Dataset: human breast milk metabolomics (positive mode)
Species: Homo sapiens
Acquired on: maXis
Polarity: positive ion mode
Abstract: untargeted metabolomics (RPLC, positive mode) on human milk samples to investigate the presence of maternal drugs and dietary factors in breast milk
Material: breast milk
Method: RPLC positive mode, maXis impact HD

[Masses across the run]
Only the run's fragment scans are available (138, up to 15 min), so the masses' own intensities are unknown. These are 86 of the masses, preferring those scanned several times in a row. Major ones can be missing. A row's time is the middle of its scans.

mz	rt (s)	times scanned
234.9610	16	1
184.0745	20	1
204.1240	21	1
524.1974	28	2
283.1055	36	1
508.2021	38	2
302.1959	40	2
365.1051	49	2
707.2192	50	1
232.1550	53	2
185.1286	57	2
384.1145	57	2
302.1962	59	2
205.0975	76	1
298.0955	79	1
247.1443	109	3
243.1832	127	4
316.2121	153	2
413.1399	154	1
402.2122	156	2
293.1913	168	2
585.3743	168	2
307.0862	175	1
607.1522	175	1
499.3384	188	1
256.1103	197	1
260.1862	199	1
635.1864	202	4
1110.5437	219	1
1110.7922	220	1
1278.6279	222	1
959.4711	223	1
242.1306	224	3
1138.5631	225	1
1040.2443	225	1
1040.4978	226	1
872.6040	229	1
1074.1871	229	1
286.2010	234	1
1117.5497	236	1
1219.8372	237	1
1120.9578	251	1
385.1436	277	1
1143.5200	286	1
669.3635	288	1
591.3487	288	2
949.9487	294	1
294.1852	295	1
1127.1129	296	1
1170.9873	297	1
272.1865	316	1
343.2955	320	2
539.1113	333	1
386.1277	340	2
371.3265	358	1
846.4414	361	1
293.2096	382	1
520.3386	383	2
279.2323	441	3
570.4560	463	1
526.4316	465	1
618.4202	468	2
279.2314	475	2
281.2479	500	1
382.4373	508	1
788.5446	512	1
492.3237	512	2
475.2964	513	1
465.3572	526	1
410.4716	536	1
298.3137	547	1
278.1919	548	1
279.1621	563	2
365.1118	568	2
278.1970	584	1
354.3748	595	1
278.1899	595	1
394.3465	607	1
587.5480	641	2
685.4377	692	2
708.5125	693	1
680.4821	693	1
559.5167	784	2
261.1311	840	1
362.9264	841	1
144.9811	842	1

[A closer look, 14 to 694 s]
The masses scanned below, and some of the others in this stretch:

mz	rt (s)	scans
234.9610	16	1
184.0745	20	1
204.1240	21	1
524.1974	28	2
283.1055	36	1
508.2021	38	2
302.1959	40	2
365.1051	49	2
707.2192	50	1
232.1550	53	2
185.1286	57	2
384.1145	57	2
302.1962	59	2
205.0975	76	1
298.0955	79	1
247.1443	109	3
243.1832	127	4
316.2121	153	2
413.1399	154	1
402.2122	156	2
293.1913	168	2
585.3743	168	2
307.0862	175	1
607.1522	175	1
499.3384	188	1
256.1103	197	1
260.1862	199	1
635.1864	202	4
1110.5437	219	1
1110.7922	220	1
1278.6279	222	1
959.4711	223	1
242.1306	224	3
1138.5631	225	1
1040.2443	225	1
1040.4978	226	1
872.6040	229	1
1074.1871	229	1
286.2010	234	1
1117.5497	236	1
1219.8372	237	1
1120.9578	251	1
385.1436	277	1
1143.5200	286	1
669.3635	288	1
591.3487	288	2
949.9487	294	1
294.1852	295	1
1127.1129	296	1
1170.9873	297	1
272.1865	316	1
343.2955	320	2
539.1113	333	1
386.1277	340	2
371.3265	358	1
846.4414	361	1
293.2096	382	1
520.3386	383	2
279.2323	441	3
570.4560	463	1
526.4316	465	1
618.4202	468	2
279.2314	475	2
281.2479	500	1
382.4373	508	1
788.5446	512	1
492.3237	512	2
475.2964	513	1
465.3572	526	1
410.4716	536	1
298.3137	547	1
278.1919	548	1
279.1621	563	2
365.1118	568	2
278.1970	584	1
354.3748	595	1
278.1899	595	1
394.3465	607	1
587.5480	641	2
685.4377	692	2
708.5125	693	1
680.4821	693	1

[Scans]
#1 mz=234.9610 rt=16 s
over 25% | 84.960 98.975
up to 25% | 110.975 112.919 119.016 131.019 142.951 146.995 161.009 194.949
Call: Reads as inorganic or metal-containing ion. This scan alone may not settle the call. (p = 0.78)

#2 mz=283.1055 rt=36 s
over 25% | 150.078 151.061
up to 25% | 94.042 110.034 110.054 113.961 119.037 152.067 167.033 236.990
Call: C11H15N4O5+; most likely C11H14N4O5 as [M+H]+. No structure assigned. This scan alone may not settle the call. (p = 0.82).
Peak assignments:
- 110.034 C4H4N3O+
- 151.061 C6H7N4O+

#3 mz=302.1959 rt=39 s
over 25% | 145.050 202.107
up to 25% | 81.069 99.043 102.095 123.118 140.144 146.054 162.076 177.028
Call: Ion formula probably C15H28NO5+. (p = 0.77).
Possible structures for C15H27NO5 [M+H]+ (probability):
- 0.08 CC1(C)CC(O)CC(C)(C)N1CCOC(=O)CCC(=O)O
- 0.06 CC1(C)CC(O)CC(C)(C)N1CCOC(=O)CCOC=O
- 0.86 other
Peak assignments:
- 81.069 C6H9+
- 99.043 C5H7O2+
- 123.118 C9H15+
- 140.144 C9H18N+
- 145.050 C6H9O4+
- 162.076 C6H12NO4+
- 202.107 C9H16NO4+

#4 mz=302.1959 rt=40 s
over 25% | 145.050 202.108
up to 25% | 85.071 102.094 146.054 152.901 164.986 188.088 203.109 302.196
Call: C15H28NO5+; most likely C15H27NO5 as [M+H]+. No structure assigned. This scan alone may not settle the call. (p = 0.71).
Possible structures for C15H27NO5 [M+H]+ (probability):
- 0.25 CC1(C)CC(O)CC(C)(C)N1CCOC(=O)CCC(=O)O
- 0.09 CC1(C)CC(O)CC(C)(C)N1CCOC(=O)CCOC=O
- 0.66 other
Peak assignments:
- 145.050 C6H9O4+
- 202.108 C9H16NO4+
- 302.196 C15H28NO5+ (precursor)

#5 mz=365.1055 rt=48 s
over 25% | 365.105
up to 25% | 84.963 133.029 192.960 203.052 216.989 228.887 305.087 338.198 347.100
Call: Ion formula probably C12H22NaO11+. This scan alone may not settle the call.

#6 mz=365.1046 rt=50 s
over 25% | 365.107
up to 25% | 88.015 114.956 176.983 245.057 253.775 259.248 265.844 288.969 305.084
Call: Ion formula probably C12H22NaO11+. This scan alone may not settle the call.

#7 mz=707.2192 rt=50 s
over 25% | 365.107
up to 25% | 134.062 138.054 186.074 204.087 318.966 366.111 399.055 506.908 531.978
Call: Ion formula probably C33H39O17+. (p = 0.52).
Peak assignments:
- 399.055 C16H15O12+

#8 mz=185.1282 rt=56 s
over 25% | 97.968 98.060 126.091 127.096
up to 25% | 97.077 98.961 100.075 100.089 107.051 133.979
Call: [M+H]+ of C9H16N2O2; best candidate, uncertain: N-[3-(2-oxopyrrolidin-1-yl)propyl]acetamide, CC(=O)NCCCN1CCCC1=O. (p = 0.69).
Possible structures for C9H16N2O2 [M+H]+ (probability):
- 0.69 N-[3-(2-oxopyrrolidin-1-yl)propyl]acetamide, CC(=O)NCCCN1CCCC1=O
- 0.31 other
Peak assignments:
- 97.077 C5H9N2+ loss of C4H8O2
- 98.060 C5H8NO+ loss of C4H9NO
- 100.075 C5H10NO+ loss of C4H7NO
- 126.091 C7H12NO+ loss of C2H5NO

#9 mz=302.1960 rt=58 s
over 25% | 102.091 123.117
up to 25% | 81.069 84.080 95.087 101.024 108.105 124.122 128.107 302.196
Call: [M+H]+ of C15H27NO5; best candidate, uncertain: CC1(C)CC(OC(=O)CCC(=O)O)CC(C)(C)N1CCO. (p = 0.60).
Possible structures for C15H27NO5 [M+H]+ (probability):
- 0.60 CC1(C)CC(OC(=O)CCC(=O)O)CC(C)(C)N1CCO
- 0.05 CC1(C)CC(O)CC(C)(C)N1CCOC(=O)CCC(=O)O
- 0.04 CCON1C(C)(C)CC(OC(=O)CCC(=O)O)CC1(C)C
- 0.03 CC(O)N1C(C)(C)CC(OC(=O)CCC(=O)O)CC1(C)C
- 0.28 other
Peak assignments:
- 81.069 C6H9+
- 84.080 C5H10N+
- 95.087 C7H11+
- 101.024 C4H5O3+
- 102.091 C5H12NO+
- 123.117 C9H15+
- 128.107 C7H14NO+
- 302.196 C15H28NO5+ (precursor)

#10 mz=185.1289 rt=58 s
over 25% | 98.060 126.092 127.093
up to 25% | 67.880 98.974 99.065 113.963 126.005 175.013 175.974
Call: [M+H]+ of C9H16N2O2; best candidate, uncertain: N-[3-(2-oxopyrrolidin-1-yl)propyl]acetamide, CC(=O)NCCCN1CCCC1=O. (p = 0.57).
Possible structures for C9H16N2O2 [M+H]+ (probability):
- 0.57 N-[3-(2-oxopyrrolidin-1-yl)propyl]acetamide, CC(=O)NCCCN1CCCC1=O
- 0.43 other
Peak assignments:
- 98.060 C5H8NO+ loss of C4H9NO
- 126.092 C7H12NO+ loss of C2H5NO

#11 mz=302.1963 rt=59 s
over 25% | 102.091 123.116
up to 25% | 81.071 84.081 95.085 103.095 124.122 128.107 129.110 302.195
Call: [M+H]+ of C15H27NO5; best candidate, uncertain: CC1(C)CC(OC(=O)CCC(=O)O)CC(C)(C)N1CCO. (p = 0.62).
Possible structures for C15H27NO5 [M+H]+ (probability):
- 0.62 CC1(C)CC(OC(=O)CCC(=O)O)CC(C)(C)N1CCO
- 0.05 CC1(C)CC(O)CC(C)(C)N1CCOC(=O)CCC(=O)O
- 0.04 CCON1C(C)(C)CC(OC(=O)CCC(=O)O)CC1(C)C
- 0.03 CC(O)N1C(C)(C)CC(OC(=O)CCC(=O)O)CC1(C)C
- 0.26 other
Peak assignments:
- 81.071 C6H9+
- 84.081 C5H10N+
- 102.091 C5H12NO+
- 123.116 C9H15+
- 128.107 C7H14NO+
- 302.195 C15H28NO5+ (precursor)

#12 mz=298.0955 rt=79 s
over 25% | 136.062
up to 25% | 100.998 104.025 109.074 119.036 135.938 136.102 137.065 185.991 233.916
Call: Ion formula probably C11H16N5O3S+. (p = 0.66).
Possible structures for C11H15N5O3S [M+H]+ (probability):
- 0.11 5'-methylthioadenosine, CSCC1OC(n2cnc3c(N)ncnc32)C(O)C1O
- 0.89 other
Peak assignments:
- 100.998 C2HN2O3+
- 119.036 C5H3N4+
- 136.062 C5H6N5+

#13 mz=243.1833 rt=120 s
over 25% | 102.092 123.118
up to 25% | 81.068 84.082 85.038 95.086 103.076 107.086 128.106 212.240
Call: Small ions: 123.118 C9H15+, 107.086 C8H11+, 95.086 C7H11+, 84.082 C5H10N+.

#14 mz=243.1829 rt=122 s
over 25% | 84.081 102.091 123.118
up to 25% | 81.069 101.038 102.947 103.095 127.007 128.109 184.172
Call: Small ions: 128.109 C7H14NO+, 123.118 C9H15+, 84.081 C5H10N+. Candidate ion formulas, none certain: C11H23N4O2+, score 0.12.

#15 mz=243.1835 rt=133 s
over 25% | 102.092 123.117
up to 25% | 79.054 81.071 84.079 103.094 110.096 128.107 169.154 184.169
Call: Small ions: 123.117 C9H15+, 81.071 C6H9+.

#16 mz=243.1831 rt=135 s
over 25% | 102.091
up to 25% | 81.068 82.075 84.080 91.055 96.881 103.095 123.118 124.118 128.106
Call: Small ions: 123.118 C9H15+, 91.055 C7H7+, 84.080 C5H10N+. Candidate ion formulas, none certain: C11H23N4O2+, score 0.11.

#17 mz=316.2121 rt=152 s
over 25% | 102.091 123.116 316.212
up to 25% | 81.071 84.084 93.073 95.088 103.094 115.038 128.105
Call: C16H30NO5+; most likely C16H29NO5 as [M+H]+. No structure assigned. This scan alone may not settle the call. (p = 0.85).
Possible structures for C16H29NO5 [M+H]+ (probability):
- 0.09 COC(=O)CCC(=O)OCCN1C(C)(C)CC(O)CC1(C)C
- 0.03 CC1(C)CC(OC(=O)CCCC(=O)O)CC(C)(C)N1CCO (in silico)
- 0.88 other
Peak assignments:
- 81.071 C6H9+
- 102.091 C5H12NO+
- 115.038 C5H7O3+
- 123.116 C9H15+
- 316.212 C16H30NO5+ (precursor)

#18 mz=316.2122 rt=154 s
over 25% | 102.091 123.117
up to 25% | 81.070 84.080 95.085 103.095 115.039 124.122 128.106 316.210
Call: C16H30NO5+; most likely C16H29NO5 as [M+H]+. No structure assigned. (p = 0.89). Likely class: Fatty Acyls.
Possible structures for C16H29NO5 [M+H]+ (probability):
- 0.11 COC(=O)CCC(=O)OCCN1C(C)(C)CC(O)CC1(C)C
- 0.03 CC1(C)CC(OC(=O)CCCC(=O)O)CC(C)(C)N1CCO (in silico)
- 0.03 COC(=O)CCC(=O)OC1CC(C)(C)N(CCO)C(C)(C)C1 (in silico)
- 0.83 other
Peak assignments:
- 81.070 C6H9+
- 84.080 C5H10N+
- 95.085 C7H11+
- 102.091 C5H12NO+
- 115.039 C5H7O3+
- 123.117 C9H15+
- 128.106 C7H14NO+
- 316.210 C16H30NO5+ (precursor)

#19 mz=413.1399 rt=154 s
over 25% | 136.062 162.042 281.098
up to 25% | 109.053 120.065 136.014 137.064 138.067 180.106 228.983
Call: [M+H]+ of C15H20N6O8, probably N6-Threonylcarbamoyladenosine, CC(O)C(NC(=O)Nc1ncnc2c1ncn2C1OC(CO)C(O)C1O)C(=O)O. (p = 0.72). Likely class: Purine nucleosides.
Possible structures for C15H20N6O8 [M+H]+ (probability):
- 0.72 N6-Threonylcarbamoyladenosine, CC(O)C(NC(=O)Nc1ncnc2c1ncn2C1OC(CO)C(O)C1O)C(=O)O
- 0.28 other
Peak assignments:
- 120.065 C4H10NO3+
- 136.062 C5H6N5+ protonated adenine

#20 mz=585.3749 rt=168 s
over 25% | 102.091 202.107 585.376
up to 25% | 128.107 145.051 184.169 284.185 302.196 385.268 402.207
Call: Ion formula probably C30H53N2O9+. (p = 0.69).
Possible structures for C30H52N2O9 [M+H]+ (probability):
- 0.10 CC1(C)CC(OC(=O)CCC(=O)OC2CC(C)(C)N(CCOC(=O)CCC(=O)O)C(C)(C)C2)CC(C)(C)N1CCO (in silico)
- 0.90 other
Peak assignments:
- 102.091 C5H12NO+
- 128.107 C7H14NO+
- 145.051 C6H9O4+
- 184.169 C11H22NO+
- 202.107 C9H16NO4+
- 284.185 C15H26NO4+
- 302.196 C15H28NO5+
- 385.268 C20H37N2O5+
- 585.376 C30H53N2O9+ (precursor)

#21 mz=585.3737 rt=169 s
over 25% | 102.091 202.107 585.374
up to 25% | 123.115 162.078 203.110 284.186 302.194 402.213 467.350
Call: Ion formula probably C30H53N2O9+. This scan alone may not settle the call. (p = 0.73).
Peak assignments:
- 102.091 C5H12NO+
- 162.078 C6H12NO4+
- 202.107 C9H16NO4+
- 284.186 C15H26NO4+
- 302.194 C15H28NO5+
- 402.213 C19H32NO8+
- 467.350 C26H47N2O5+
- 585.374 C30H53N2O9+ (precursor)

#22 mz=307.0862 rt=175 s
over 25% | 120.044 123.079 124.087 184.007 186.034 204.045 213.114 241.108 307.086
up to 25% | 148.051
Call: [M+H]+ of C13H14N4O3S, probably Cc1cc(C)nc(NS(=O)(=O)c2ccc(NC=O)cc2)n1. (p = 0.71). Likely class: Benzene and substituted derivatives.
Possible structures for C13H14N4O3S [M+H]+ (probability):
- 0.71 Cc1cc(C)nc(NS(=O)(=O)c2ccc(NC=O)cc2)n1
- 0.29 other
Peak assignments:
- 120.044 C7H6NO+
- 124.087 C6H10N3+
- 148.051 C7H6N3O+
- 184.007 C7H6NO3S+
- 186.034 C6H8N3O2S+
- 204.045 C6H10N3O3S+
- 213.114 C12H13N4+ loss of CH2O3S
- 241.108 C13H13N4O+ loss of H2O2S
- 307.086 C13H15N4O3S+ (precursor)

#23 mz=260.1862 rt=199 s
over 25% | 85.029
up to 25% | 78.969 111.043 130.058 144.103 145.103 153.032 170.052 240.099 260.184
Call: Ion formula probably C13H26NO4+. (p = 0.54).
Peak assignments:
- 85.029 C4H5O2+
- 111.043 C6H7O2+
- 144.103 C7H14NO2+
- 145.103 C11H13+
- 260.184 C13H26NO4+ (precursor)

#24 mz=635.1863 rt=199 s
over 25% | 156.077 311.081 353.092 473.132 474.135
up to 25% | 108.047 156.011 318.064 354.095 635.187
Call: Likely COc1cc(NS(=O)(=O)c2ccc(NC3OC(CO)C(OC4OC(CO)C(O)C(O)C4O)C(O)C3O)cc2)nc(OC)n1 or a close isomer (C24H34N4O14S, [M+H]+). (p = 0.73).
Peak assignments:
- 108.047 C3H10NOS+
- 156.011 C6H6NO2S+
- 156.077 C6H10N3O2+
- 311.081 C12H15N4O4S+
- 635.187 C24H35N4O14S+ (precursor)

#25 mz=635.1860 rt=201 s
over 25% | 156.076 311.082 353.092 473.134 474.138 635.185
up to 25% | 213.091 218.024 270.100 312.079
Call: [M+H]+ of C24H34N4O14S; a weak lead is COc1cc(NS(=O)(=O)c2ccc(NC3OC(CO)C(OC4OC(CO)C(O)C(O)C4O)C(O)C3O)cc2)nc(OC)n1 or something close to it. This scan alone may not settle the call. (p = 0.69).
Peak assignments:
- 156.076 C6H10N3O2+
- 311.082 C12H15N4O4S+
- 635.185 C24H35N4O14S+ (precursor)

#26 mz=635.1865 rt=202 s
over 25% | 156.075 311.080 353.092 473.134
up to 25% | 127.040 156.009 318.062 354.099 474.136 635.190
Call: [M+H]+ of C24H34N4O14S; a weak lead is COc1cc(NS(=O)(=O)c2ccc(NC3OC(CO)C(OC4OC(CO)C(O)C(O)C4O)C(O)C3O)cc2)nc(OC)n1 or something close to it. This scan alone may not settle the call. (p = 0.68).
Peak assignments:
- 127.040 C6H7O3+
- 635.190 C24H35N4O14S+ (precursor)

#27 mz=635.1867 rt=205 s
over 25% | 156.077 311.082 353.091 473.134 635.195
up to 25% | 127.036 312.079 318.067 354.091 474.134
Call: [M+H]+ of C24H34N4O14S; a weak lead is COc1cc(NS(=O)(=O)c2ccc(NC3OC(CO)C(OC4OC(CO)C(O)C(O)C4O)C(O)C3O)cc2)nc(OC)n1 or something close to it. This scan alone may not settle the call. (p = 0.64).
Peak assignments:
- 156.077 C6H10N3O2+
- 473.134 C18H25N4O9S+
- 635.195 C24H35N4O14S+ (precursor)

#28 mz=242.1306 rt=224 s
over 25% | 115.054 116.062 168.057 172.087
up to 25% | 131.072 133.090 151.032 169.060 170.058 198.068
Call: [M+H]+ of C13H20ClNO; best candidate, uncertain: threo-Dihydrobupropion, CC(NC(C)(C)C)C(O)c1cccc(Cl)c1. (p = 0.66). Likely class: Benzene and substituted derivatives.
Possible structures for C13H20ClNO [M+H]+ (probability):
- 0.66 threo-Dihydrobupropion, CC(NC(C)(C)C)C(O)c1cccc(Cl)c1
- 0.04 2-(tert-butylamino)-1-(4-chloro-3-methylphenyl)ethanol, Cc1cc(C(O)CNC(C)(C)C)ccc1Cl
- 0.30 other
Peak assignments:
- 115.054 C9H7+
- 168.057 C9H11ClN+ loss of C4H10O
- 172.087 C9H15ClN+ loss of C4H6O
- 198.068 C10H13ClNO+ loss of C3H8

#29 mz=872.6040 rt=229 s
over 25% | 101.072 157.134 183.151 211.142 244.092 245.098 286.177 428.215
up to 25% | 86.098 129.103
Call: Small ions: 101.072 C4H9N2O+, 86.098 C5H12N+.

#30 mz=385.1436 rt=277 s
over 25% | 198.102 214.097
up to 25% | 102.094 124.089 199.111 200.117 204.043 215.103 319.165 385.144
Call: C18H21N6O2S+; most likely C18H20N6O2S as [M+H]+. No structure assigned. This scan alone may not settle the call. (p = 0.73).
Possible structures for C18H20N6O2S [M+H]+ (probability):
- 0.14 Cc1cc(C)nc(Nc2ccc(S(=O)(=O)Nc3nc(C)cc(C)n3)cc2)n1 (in silico)
- 0.86 other
Peak assignments:
- 214.097 C12H12N3O+
- 319.165 C18H19N6+ loss of H2O2S
- 385.144 C18H21N6O2S+ (precursor)

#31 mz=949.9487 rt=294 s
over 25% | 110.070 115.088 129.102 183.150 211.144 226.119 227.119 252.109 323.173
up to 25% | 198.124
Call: Small ions: 115.088 C5H11N2O+.

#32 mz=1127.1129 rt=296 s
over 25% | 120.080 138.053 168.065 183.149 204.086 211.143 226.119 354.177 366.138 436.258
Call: No annotation.

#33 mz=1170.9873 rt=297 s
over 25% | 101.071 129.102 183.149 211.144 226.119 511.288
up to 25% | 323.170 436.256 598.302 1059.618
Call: Small ions: 101.071 C4H9N2O+.

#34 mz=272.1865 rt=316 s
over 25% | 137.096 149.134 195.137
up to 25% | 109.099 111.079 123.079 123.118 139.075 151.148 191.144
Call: C14H26NO4+; most likely C14H22O4 as [M+NH4]+. No structure assigned. This scan alone may not settle the call. (p = 0.91).
Peak assignments:
- 111.079 C7H11O+
- 123.118 C9H15+
- 137.096 C9H13O+
- 139.075 C8H11O2+
- 149.134 C11H17+
- 151.148 C11H19+
- 191.144 C13H19O+
- 195.137 C12H19O2+ loss of C2H7NO2

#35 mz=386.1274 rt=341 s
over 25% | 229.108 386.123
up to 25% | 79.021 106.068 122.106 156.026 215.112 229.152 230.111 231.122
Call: Composition C18H20N5O3S+; not identified further. This scan alone may not settle the call.

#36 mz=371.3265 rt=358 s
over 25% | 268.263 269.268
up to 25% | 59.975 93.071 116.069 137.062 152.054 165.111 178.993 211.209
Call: Ion formula probably C21H43N2O3+. This scan alone may not settle the call. (p = 0.76).
Peak assignments:
- 93.071 C7H9+
- 116.069 C5H10NO2+
- 268.263 C17H34NO+

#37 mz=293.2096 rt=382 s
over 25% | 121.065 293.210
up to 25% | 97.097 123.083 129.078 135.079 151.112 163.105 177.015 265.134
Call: Composition C18H29O3+; not identified further. This scan alone may not settle the call.

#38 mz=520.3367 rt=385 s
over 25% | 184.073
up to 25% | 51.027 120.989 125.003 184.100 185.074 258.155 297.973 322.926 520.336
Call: A weak lead: LPC 18:2, C26H50NO7P, [M+H]+. This scan alone may not settle the call. (p = 0.61).
Peak assignments:
- 184.073 C5H15NO4P+
- 520.336 C26H51NO7P+ (precursor)

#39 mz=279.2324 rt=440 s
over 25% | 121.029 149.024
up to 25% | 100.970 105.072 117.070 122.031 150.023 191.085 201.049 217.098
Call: Ion formula probably C18H31O2+. This scan alone may not settle the call. Much of the strong signal is not assigned to this ion.

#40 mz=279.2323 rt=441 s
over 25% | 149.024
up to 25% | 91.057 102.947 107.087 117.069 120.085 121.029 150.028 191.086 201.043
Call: Ion formula probably C18H31O2+. This scan alone may not settle the call. Much of the strong signal is not assigned to this ion.

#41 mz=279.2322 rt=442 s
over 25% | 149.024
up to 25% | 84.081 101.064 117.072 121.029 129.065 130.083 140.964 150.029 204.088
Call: Ion formula probably C18H31O2+. This scan alone may not settle the call. Much of the strong signal is not assigned to this ion.

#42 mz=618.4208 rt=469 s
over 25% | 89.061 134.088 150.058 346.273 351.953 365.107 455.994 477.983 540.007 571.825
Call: Ion formula probably C32H60NO10+. The call may need more than this one scan. Much of the strong signal is not assigned to this ion.

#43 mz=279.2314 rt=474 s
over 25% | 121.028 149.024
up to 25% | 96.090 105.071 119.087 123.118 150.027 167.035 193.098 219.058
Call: Composition C18H31O2+; not identified further. This scan alone may not settle the call. Much of the strong signal is not assigned to this ion.

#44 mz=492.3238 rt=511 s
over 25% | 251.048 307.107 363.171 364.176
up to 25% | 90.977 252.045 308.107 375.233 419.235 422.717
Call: [M+NH4]+ of C28H43O4P; best candidate, uncertain: bis(2,4-ditert-butylphenyl) hydrogen phosphate, CC(C)(C)c1ccc(OP(=O)(O)Oc2ccc(C(C)(C)C)cc2C(C)(C)C)c(C(C)(C)C)c1. (p = 0.58). Likely class: Organic phosphoric acids and derivatives. This scan alone may not settle the call.
Possible structures for C28H43O4P [M+NH4]+ (probability):
- 0.58 bis(2,4-ditert-butylphenyl) hydrogen phosphate, CC(C)(C)c1ccc(OP(=O)(O)Oc2ccc(C(C)(C)C)cc2C(C)(C)C)c(C(C)(C)C)c1
- 0.03 bis(2,6-ditert-butylphenyl) hydrogen phosphate, CC(C)(C)c1cccc(C(C)(C)C)c1OP(=O)(O)Oc1c(C(C)(C)C)cccc1C(C)(C)C
- 0.03 bis(3,5-ditert-butylphenyl) hydrogen phosphate, CC(C)(C)c1cc(OP(=O)(O)Oc2cc(C(C)(C)C)cc(C(C)(C)C)c2)cc(C(C)(C)C)c1
- 0.36 other
Peak assignments:
- 307.107 C16H20O4P+
- 308.107 C15H19NO4P+
- 363.171 C20H28O4P+
- 419.235 C24H36O4P+ loss of C4H11N

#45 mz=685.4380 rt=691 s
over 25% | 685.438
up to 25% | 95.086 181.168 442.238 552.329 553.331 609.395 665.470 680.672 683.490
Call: Ion formula probably C42H63NaO4P+. Another ion of the same compound would help confirm this.

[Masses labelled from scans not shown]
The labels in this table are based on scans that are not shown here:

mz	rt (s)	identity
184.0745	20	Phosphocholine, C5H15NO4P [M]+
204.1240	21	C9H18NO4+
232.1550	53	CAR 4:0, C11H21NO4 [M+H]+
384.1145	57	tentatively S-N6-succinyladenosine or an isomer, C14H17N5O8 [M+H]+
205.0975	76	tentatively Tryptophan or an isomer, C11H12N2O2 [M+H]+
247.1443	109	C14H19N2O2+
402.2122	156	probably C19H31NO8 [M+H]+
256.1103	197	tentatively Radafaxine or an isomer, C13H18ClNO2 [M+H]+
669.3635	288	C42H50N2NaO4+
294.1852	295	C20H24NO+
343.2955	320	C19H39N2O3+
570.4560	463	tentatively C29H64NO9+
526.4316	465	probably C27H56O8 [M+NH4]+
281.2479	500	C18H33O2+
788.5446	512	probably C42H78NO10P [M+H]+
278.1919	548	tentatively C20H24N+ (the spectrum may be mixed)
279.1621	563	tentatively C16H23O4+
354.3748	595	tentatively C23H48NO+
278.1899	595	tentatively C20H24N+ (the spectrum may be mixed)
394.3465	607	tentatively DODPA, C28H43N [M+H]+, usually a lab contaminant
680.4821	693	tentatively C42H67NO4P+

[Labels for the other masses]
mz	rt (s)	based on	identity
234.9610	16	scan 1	probably an inorganic or metal-containing ion
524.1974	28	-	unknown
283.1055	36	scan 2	probably C11H14N4O5 [M+H]+
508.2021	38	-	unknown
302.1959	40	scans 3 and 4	probably C15H27NO5 [M+H]+
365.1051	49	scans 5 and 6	tentatively C12H22NaO11+
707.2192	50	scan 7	tentatively C33H39O17+
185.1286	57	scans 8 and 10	tentatively N-[3-(2-oxopyrrolidin-1-yl)propyl]acetamide, C9H16N2O2 [M+H]+
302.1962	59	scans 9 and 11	tentatively CC1(C)CC(OC(=O)CCC(=O)O)CC(C)(C)N1CCO, C15H27NO5 [M+H]+, usually a lab contaminant
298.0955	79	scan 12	tentatively C11H16N5O3S+
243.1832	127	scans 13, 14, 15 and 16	unknown
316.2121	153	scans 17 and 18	probably C16H29NO5 [M+H]+
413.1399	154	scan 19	likely N6-Threonylcarbamoyladenosine, C15H20N6O8 [M+H]+
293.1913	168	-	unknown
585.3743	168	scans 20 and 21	tentatively C30H53N2O9+
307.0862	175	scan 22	likely Cc1cc(C)nc(NS(=O)(=O)c2ccc(NC=O)cc2)n1, C13H14N4O3S [M+H]+
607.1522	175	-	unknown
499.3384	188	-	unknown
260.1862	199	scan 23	tentatively C13H26NO4+
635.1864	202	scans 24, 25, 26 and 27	likely COc1cc(NS(=O)(=O)c2ccc(NC3OC(CO)C(OC4OC(CO)C(O)C(O)C4O)C(O)C3O)cc2)nc(OC)n1 or an isomer, C24H34N4O14S [M+H]+
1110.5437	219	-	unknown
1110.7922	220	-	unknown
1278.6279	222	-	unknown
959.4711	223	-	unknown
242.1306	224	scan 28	tentatively threo-Dihydrobupropion, C13H20ClNO [M+H]+
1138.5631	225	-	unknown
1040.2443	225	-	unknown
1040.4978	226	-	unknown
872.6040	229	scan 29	unknown
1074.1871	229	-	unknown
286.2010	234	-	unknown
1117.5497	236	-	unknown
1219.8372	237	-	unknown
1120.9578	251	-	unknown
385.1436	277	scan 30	probably C18H20N6O2S [M+H]+
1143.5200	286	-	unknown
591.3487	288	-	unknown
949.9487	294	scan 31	unknown
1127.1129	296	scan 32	unknown
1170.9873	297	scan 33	unknown
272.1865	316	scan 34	probably C14H22O4 [M+NH4]+
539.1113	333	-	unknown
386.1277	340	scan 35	probably C18H20N5O3S+
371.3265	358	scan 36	tentatively C21H43N2O3+
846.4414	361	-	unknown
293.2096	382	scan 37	probably C18H29O3+
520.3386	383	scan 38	tentatively LPC 18:2, C26H50NO7P [M+H]+
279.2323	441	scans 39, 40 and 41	tentatively C18H31O2+ (the spectrum may be mixed)
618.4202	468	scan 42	tentatively C32H60NO10+ (the spectrum may be mixed)
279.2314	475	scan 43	probably C18H31O2+ (the spectrum may be mixed)
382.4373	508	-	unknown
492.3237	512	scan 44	tentatively bis(2,4-ditert-butylphenyl) hydrogen phosphate, C28H43O4P [M+NH4]+, usually a lab contaminant
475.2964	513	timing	probably [M+H]+ of the molecule that gives 492.3237 (C28H43O4P), usually a lab contaminant
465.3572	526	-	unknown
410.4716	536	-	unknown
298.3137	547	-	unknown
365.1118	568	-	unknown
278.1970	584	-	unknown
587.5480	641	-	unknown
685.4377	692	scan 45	tentatively C42H63NaO4P+
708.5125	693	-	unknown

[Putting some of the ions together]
- At 512 s, 2 masses probably come from one molecule, tentatively bis(2,4-ditert-butylphenyl) hydrogen phosphate (C28H43O4P), usually a lab contaminant: 492.3237 [M+NH4]+ and 475.2964 [M+H]+.